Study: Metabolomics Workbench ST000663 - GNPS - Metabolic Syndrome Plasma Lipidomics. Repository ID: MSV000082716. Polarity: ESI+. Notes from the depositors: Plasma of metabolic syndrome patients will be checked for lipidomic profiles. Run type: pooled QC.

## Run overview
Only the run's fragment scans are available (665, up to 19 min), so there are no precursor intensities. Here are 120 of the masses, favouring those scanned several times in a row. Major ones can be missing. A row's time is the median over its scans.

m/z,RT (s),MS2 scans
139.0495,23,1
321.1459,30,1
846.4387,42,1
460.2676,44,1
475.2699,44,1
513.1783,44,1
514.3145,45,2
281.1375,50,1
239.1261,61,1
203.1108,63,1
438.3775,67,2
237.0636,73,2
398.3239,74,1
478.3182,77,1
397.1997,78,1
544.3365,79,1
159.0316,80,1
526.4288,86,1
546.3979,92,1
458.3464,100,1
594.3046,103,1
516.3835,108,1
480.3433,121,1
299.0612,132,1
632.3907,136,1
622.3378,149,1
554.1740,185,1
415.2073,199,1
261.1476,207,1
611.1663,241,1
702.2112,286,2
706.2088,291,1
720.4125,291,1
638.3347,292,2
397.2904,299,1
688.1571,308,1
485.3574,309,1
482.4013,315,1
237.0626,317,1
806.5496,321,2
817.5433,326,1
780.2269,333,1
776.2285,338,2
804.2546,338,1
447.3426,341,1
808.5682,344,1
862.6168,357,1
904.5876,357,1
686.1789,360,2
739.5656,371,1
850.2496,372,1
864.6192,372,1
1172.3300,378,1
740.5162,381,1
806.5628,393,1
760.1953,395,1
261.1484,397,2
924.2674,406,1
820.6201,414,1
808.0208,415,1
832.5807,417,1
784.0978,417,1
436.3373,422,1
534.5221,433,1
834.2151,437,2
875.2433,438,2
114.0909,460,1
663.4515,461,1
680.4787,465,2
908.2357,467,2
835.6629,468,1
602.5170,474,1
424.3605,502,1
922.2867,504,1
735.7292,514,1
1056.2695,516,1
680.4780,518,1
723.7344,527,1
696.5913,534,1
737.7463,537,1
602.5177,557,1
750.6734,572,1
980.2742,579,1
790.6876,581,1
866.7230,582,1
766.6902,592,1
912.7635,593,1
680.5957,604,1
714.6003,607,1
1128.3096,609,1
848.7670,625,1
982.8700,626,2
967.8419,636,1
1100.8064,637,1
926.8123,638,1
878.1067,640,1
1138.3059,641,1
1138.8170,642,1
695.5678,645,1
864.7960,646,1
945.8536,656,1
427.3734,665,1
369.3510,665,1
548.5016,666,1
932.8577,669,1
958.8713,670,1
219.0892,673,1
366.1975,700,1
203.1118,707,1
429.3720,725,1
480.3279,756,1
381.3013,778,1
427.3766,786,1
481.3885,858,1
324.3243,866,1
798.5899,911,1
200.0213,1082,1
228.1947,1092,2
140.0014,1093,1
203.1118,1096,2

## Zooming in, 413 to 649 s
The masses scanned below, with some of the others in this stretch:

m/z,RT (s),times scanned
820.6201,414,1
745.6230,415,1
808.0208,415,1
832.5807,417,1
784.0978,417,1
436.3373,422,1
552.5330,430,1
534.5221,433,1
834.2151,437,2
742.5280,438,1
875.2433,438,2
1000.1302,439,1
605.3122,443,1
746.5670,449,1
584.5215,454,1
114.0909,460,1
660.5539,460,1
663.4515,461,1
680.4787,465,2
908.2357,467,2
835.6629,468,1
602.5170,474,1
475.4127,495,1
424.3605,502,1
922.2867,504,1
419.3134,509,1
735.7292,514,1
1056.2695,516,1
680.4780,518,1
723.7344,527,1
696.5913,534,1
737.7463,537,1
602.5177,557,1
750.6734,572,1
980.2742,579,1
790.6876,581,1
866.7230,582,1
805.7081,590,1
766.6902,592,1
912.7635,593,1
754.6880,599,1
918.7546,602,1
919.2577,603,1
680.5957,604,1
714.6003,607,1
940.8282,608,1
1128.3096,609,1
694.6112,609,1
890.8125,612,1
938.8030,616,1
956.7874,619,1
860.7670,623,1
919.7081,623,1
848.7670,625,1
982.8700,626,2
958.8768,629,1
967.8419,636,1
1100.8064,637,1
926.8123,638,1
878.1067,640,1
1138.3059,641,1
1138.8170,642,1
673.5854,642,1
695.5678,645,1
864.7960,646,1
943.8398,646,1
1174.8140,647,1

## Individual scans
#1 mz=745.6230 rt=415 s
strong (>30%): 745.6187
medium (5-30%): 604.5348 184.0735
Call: Fragments are those of a sphingomyelin. Mass fits SM 37:1;O2, C42H85N2O6P, as [M+H]+. Only the total of carbons and double bonds is known.
Peak formulas, by exact mass: 745.6187: precursor; 184.0735: C5H15NO4P+

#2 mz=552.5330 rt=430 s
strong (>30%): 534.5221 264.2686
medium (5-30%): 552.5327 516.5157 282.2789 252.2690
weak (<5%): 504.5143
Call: Cer 18:1;O2/17:0, C35H69NO3, [M+H]+; ceramide by its class-specific fragments.
Peak formulas, by exact mass: 552.5327: precursor; 534.5221: C35H68NO2+ (loss of H2O); 516.5157: C35H66NO+ (loss of 2 H2O); 282.2789: C18H36NO+; 264.2686: C18H34N+; 252.2690: C17H34N+

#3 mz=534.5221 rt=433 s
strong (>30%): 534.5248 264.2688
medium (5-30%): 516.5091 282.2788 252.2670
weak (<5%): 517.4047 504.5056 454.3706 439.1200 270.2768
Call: Comes out with scan 2, and the two masses fit one molecule, C35H69NO3, as [M+H]+ there and [M+H-H2O]+ here. So this ion is probably C35H68NO2+.
Peak formulas, by exact mass: 534.5248: precursor; 282.2788: C18H36NO+; 264.2688: C18H34N+; 252.2670: C17H34N+

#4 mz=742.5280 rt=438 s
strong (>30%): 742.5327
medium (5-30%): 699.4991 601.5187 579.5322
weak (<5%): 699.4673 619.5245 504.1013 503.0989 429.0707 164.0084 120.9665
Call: Likely formula C39H78NO8P ([M+Na]+, ion C39H78NNaO8P+). (p = 0.95).
Peak formulas, by exact mass: 742.5327: precursor; 619.5245: C37H72NaO5+; 601.5187: C37H70NaO4+; 164.0084: C2H8NNaO4P+

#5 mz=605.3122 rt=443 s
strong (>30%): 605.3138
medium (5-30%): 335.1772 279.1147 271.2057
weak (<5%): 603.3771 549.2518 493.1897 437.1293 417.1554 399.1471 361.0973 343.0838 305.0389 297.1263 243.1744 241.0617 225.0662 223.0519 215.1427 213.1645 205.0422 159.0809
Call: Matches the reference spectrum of Bis (2,4-di-tert-butylphenyl) pentaerythritol diphosphite. Formula C33H50O6P2, ion [M+H]+, structure CC(C)(C)c1ccc(OP2OCC3(CO2)COP(Oc2ccc(C(C)(C)C)cc2C(C)(C)C)OC3)c(C(C)(C)C)c1.
Peak formulas, by exact mass: 605.3138: precursor; 335.1772: C19H28O3P+; 279.1147: C15H20O3P+; 271.2057: C19H27O+; 243.1744: C17H23O+; 223.0519: C11H12O3P+; 215.1427: C15H19O+; 213.1645: C16H21+; 159.0809: C11H11O+

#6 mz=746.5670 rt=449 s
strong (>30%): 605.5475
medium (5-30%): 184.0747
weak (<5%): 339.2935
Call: Ion formula C41H81NO8P+; adduct and structure open. (p = 1.00).
Peak formulas, by exact mass: 605.5475: C39H73O4+; 184.0747: C12H10NO+

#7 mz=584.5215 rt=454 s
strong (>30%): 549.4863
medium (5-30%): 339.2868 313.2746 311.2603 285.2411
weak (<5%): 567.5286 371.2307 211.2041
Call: Likely formula C35H66O5 ([M+NH4]+, ion C35H70NO5+). (p = 0.99).
Peak formulas, by exact mass: 549.4863: C35H65O4+ (loss of H2O + NH3); 313.2746: C19H37O3+; 311.2603: C22H33N+•; 285.2411: C17H33O3+

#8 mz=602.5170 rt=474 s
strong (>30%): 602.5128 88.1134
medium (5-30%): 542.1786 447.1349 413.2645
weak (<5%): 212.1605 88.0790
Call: Best ion formula, uncertain: C35H70NO6+. The selected precursor is its M+2 isotope peak.

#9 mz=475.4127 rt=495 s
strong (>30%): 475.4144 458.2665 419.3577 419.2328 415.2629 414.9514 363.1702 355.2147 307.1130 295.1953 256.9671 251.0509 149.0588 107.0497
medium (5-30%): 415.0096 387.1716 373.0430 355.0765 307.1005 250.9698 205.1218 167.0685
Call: Best ion formula, uncertain: C31H55O3+.

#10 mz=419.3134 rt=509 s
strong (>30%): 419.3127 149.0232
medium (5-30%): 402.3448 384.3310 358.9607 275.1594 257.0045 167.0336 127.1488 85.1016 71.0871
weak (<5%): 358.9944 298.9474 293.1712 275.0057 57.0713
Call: Ion formula C26H43O4+; adduct and structure open. A better scan would help confirm this. (p = 0.95).
Peak formulas, by exact mass: 419.3127: precursor; 167.0336: C8H7O4+; 149.0232: C8H5O3+; 127.1488: C9H19+; 85.1016: C6H13+
Chance of each structure for C26H42O4 [M+H]+: Diisononyl phthalate, CC(C)CCCCCCOC(=O)c1ccccc1C(=O)OCCCCCCC(C)C (0.29); Dinonyl phthalate, CCCCCCCCCOC(=O)c1ccccc1C(=O)OCCCCCCCCC (0.05); Octyl decyl phthalate, CCCCCCCCCCOC(=O)c1ccccc1C(=O)OCCCCCCCC (0.03); other (0.63)

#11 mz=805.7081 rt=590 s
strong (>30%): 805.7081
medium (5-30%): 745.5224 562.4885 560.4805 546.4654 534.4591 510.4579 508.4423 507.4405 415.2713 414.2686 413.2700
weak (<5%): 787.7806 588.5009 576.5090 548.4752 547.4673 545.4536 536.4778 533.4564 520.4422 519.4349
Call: Ion formula C50H94NO6+; adduct and structure open. The selected precursor is its M+1 isotope peak.

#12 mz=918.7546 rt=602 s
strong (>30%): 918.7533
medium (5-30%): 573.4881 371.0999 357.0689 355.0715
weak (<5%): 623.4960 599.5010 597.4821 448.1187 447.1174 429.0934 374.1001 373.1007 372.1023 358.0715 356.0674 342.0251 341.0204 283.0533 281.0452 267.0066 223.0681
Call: Best ion formula, uncertain: C57H101NNaO6+. This ion alone may not settle the call.

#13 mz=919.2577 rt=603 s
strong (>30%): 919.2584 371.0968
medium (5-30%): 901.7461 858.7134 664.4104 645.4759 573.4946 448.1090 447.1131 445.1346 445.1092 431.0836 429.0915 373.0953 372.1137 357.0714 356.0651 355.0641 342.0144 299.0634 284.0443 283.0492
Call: Best ion formula, uncertain: C44H48NaO20+. (p = 0.54).
Peak formulas, by exact mass: 919.2584: precursor; 445.1346: C19H25O12+; 356.0651: C20H13NaO5+•; 284.0443: C17H9NaO3+•

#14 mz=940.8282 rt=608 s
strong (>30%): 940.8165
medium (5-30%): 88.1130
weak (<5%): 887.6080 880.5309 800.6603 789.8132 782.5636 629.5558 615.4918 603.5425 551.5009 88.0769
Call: Best ion formula, uncertain: C60H110NO6+. (p = 0.74).
Peak formulas, by exact mass: 551.5009: C35H67O4+

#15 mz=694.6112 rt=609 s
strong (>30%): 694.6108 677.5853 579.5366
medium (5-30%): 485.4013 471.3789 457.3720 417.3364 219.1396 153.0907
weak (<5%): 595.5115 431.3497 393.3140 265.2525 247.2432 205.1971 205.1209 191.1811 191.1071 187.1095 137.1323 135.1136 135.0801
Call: Candidate ion formulas, none certain: C46H80NO3+, score 0.88. If right, neutral C46H76O3, [M+NH4]+. If C46H80NO3+: peaks explained: 677.5853 C46H77O3+, 485.4013 C32H53O3+, 417.3364 C27H45O3+, 393.3140 C28H41O+, 265.2525 C18H33O+, 247.2432 C18H31+, 205.1209 C13H17O2+, 191.1071 C12H15O2+, 153.0907 C9H13O2+, 135.0801 C9H11O+. Losses from the precursor: NH3 to 677.5853.

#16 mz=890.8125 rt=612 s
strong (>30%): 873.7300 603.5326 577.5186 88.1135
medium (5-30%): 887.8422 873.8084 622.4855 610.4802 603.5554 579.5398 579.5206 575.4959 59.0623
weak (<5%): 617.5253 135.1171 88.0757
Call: Ion formula C56H108NO6+; adduct and structure open. A better scan would help confirm this.

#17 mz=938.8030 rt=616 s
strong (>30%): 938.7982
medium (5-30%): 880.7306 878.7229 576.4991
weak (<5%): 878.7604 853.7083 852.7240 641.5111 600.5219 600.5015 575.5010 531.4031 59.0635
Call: Best ion formula, uncertain: C60H106NO6+. The selected precursor is its M+2 isotope peak. (p = 0.57)

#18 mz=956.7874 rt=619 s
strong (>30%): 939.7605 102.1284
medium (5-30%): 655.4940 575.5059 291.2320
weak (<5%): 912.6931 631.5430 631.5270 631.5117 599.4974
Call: Best ion formula, uncertain: C59H106NO8+. (p = 0.75).
Peak formulas, by exact mass: 939.7605: C59H103O8+ (loss of NH3); 655.4940: C41H67O6+; 291.2320: C19H31O2+

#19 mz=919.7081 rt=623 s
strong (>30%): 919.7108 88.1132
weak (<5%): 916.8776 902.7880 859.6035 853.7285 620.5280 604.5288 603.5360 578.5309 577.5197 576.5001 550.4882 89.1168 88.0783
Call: Best ion formula, uncertain: C57H100KO6+. This ion alone may not settle the call.

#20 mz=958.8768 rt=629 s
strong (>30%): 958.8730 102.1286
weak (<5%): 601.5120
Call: Best ion formula, uncertain: C61H116NO6+. A better scan would help confirm this. (p = 0.83)

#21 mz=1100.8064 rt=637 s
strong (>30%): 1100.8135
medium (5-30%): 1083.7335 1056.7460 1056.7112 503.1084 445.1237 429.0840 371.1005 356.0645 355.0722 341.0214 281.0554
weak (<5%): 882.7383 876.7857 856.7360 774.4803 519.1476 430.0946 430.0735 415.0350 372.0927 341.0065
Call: Likely siloxane background ion. A better scan would help confirm this. (p = 0.93)

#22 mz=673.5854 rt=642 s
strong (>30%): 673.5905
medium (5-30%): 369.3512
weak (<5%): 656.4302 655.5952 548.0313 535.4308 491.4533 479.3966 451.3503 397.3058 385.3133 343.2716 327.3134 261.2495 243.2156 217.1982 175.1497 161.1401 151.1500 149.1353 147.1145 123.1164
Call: A weak lead: CE 18:1, C45H78O2, [M+Na]+. A better scan would help confirm this. (p = 0.68).
Peak formulas, by exact mass: 673.5905: precursor; 397.3058: C25H42NaO2+; 123.1164: C9H15+

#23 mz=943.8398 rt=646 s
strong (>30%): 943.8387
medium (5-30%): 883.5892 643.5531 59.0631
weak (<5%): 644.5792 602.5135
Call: Ion formula C59H111N2O6+; adduct and structure open. This ion alone may not settle the call.

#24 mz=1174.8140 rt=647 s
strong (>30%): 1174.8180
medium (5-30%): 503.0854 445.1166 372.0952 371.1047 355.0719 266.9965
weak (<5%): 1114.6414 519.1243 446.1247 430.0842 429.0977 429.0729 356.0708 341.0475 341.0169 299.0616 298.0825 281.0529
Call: Likely siloxane background ion. (p = 0.95)

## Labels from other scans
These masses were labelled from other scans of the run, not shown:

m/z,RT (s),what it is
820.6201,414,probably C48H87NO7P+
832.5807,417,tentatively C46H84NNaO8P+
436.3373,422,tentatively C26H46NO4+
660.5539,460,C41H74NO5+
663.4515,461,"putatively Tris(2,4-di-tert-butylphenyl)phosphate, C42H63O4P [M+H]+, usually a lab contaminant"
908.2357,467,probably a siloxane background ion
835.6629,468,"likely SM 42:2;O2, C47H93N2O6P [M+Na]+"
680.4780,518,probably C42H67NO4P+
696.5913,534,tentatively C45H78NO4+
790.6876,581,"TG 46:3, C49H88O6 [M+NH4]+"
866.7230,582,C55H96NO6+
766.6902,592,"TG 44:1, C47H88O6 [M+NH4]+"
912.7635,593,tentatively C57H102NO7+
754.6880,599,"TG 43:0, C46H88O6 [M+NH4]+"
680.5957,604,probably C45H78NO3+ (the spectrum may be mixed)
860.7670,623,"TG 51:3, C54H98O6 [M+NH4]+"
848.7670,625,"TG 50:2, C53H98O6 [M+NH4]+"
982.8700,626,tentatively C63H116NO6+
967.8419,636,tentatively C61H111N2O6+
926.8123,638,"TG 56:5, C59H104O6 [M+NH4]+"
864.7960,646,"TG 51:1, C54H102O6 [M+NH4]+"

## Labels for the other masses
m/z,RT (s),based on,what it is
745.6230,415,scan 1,"SM 37:1;O2, C42H85N2O6P [M+H]+"
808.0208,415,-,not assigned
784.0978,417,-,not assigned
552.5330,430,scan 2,"Cer 18:1;O2/17:0, C35H69NO3 [M+H]+"
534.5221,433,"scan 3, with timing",probably [M+H-H2O]+ of the molecule that gives 552.5330 (Cer 18:1;O2/17:0)
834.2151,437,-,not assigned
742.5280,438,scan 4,probably C39H78NO8P [M+Na]+
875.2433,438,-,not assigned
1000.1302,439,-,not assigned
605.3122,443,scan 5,"putatively Bis (2,4-di-tert-butylphenyl) pentaerythritol diphosphite, C33H50O6P2 [M+H]+, usually a lab contaminant"
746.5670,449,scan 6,C41H81NO8P+
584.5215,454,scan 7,probably C35H66O5 [M+NH4]+
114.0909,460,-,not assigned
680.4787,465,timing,"probably [M+NH4]+ of the molecule that gives 663.4515 (putatively Tris(2,4-di-tert-butylphenyl)phosphate), usually a lab contaminant"
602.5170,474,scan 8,perhaps an isotope peak of C35H70NO6+
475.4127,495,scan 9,tentatively C31H55O3+
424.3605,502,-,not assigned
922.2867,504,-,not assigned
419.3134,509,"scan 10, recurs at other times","probably C26H43O4+ (perhaps background, or a peak's tail)"
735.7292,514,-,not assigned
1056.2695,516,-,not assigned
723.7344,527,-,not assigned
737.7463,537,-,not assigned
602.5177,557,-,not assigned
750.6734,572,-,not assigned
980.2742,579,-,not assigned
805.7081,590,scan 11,perhaps an isotope peak of C50H94NO6+
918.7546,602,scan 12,tentatively C57H101NNaO6+
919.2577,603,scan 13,tentatively C44H48NaO20+
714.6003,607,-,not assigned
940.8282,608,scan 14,tentatively C60H110NO6+
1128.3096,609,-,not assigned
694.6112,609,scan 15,not assigned
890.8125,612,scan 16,probably C56H108NO6+
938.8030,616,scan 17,perhaps an isotope peak of C60H106NO6+
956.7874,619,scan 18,tentatively C59H106NO8+
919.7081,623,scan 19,tentatively C57H100KO6+
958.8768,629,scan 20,tentatively C61H116NO6+
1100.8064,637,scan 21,probably a siloxane background ion
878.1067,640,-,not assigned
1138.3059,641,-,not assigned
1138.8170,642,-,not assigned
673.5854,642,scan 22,"tentatively CE 18:1, C45H78O2 [M+Na]+"
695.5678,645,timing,probably [M+2Na-H]+ of the molecule that gives 673.5854 (tentatively CE 18:1)
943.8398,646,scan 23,probably C59H111N2O6+
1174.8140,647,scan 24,probably a siloxane background ion

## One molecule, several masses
- At 430 s, 2 masses probably come from one molecule, Cer 18:1;O2/17:0 (C35H69NO3): 552.5330 [M+H]+ and 534.5221 [M+H-H2O]+.
- At 461 s, 2 masses probably come from one molecule, putatively Tris(2,4-di-tert-butylphenyl)phosphate (C42H63O4P), usually a lab contaminant: 663.4515 [M+H]+ and 680.4787 [M+NH4]+.
- At 642 s, 2 masses probably come from one molecule, tentatively CE 18:1 (C45H78O2): 673.5854 [M+Na]+ and 695.5678 [M+2Na-H]+.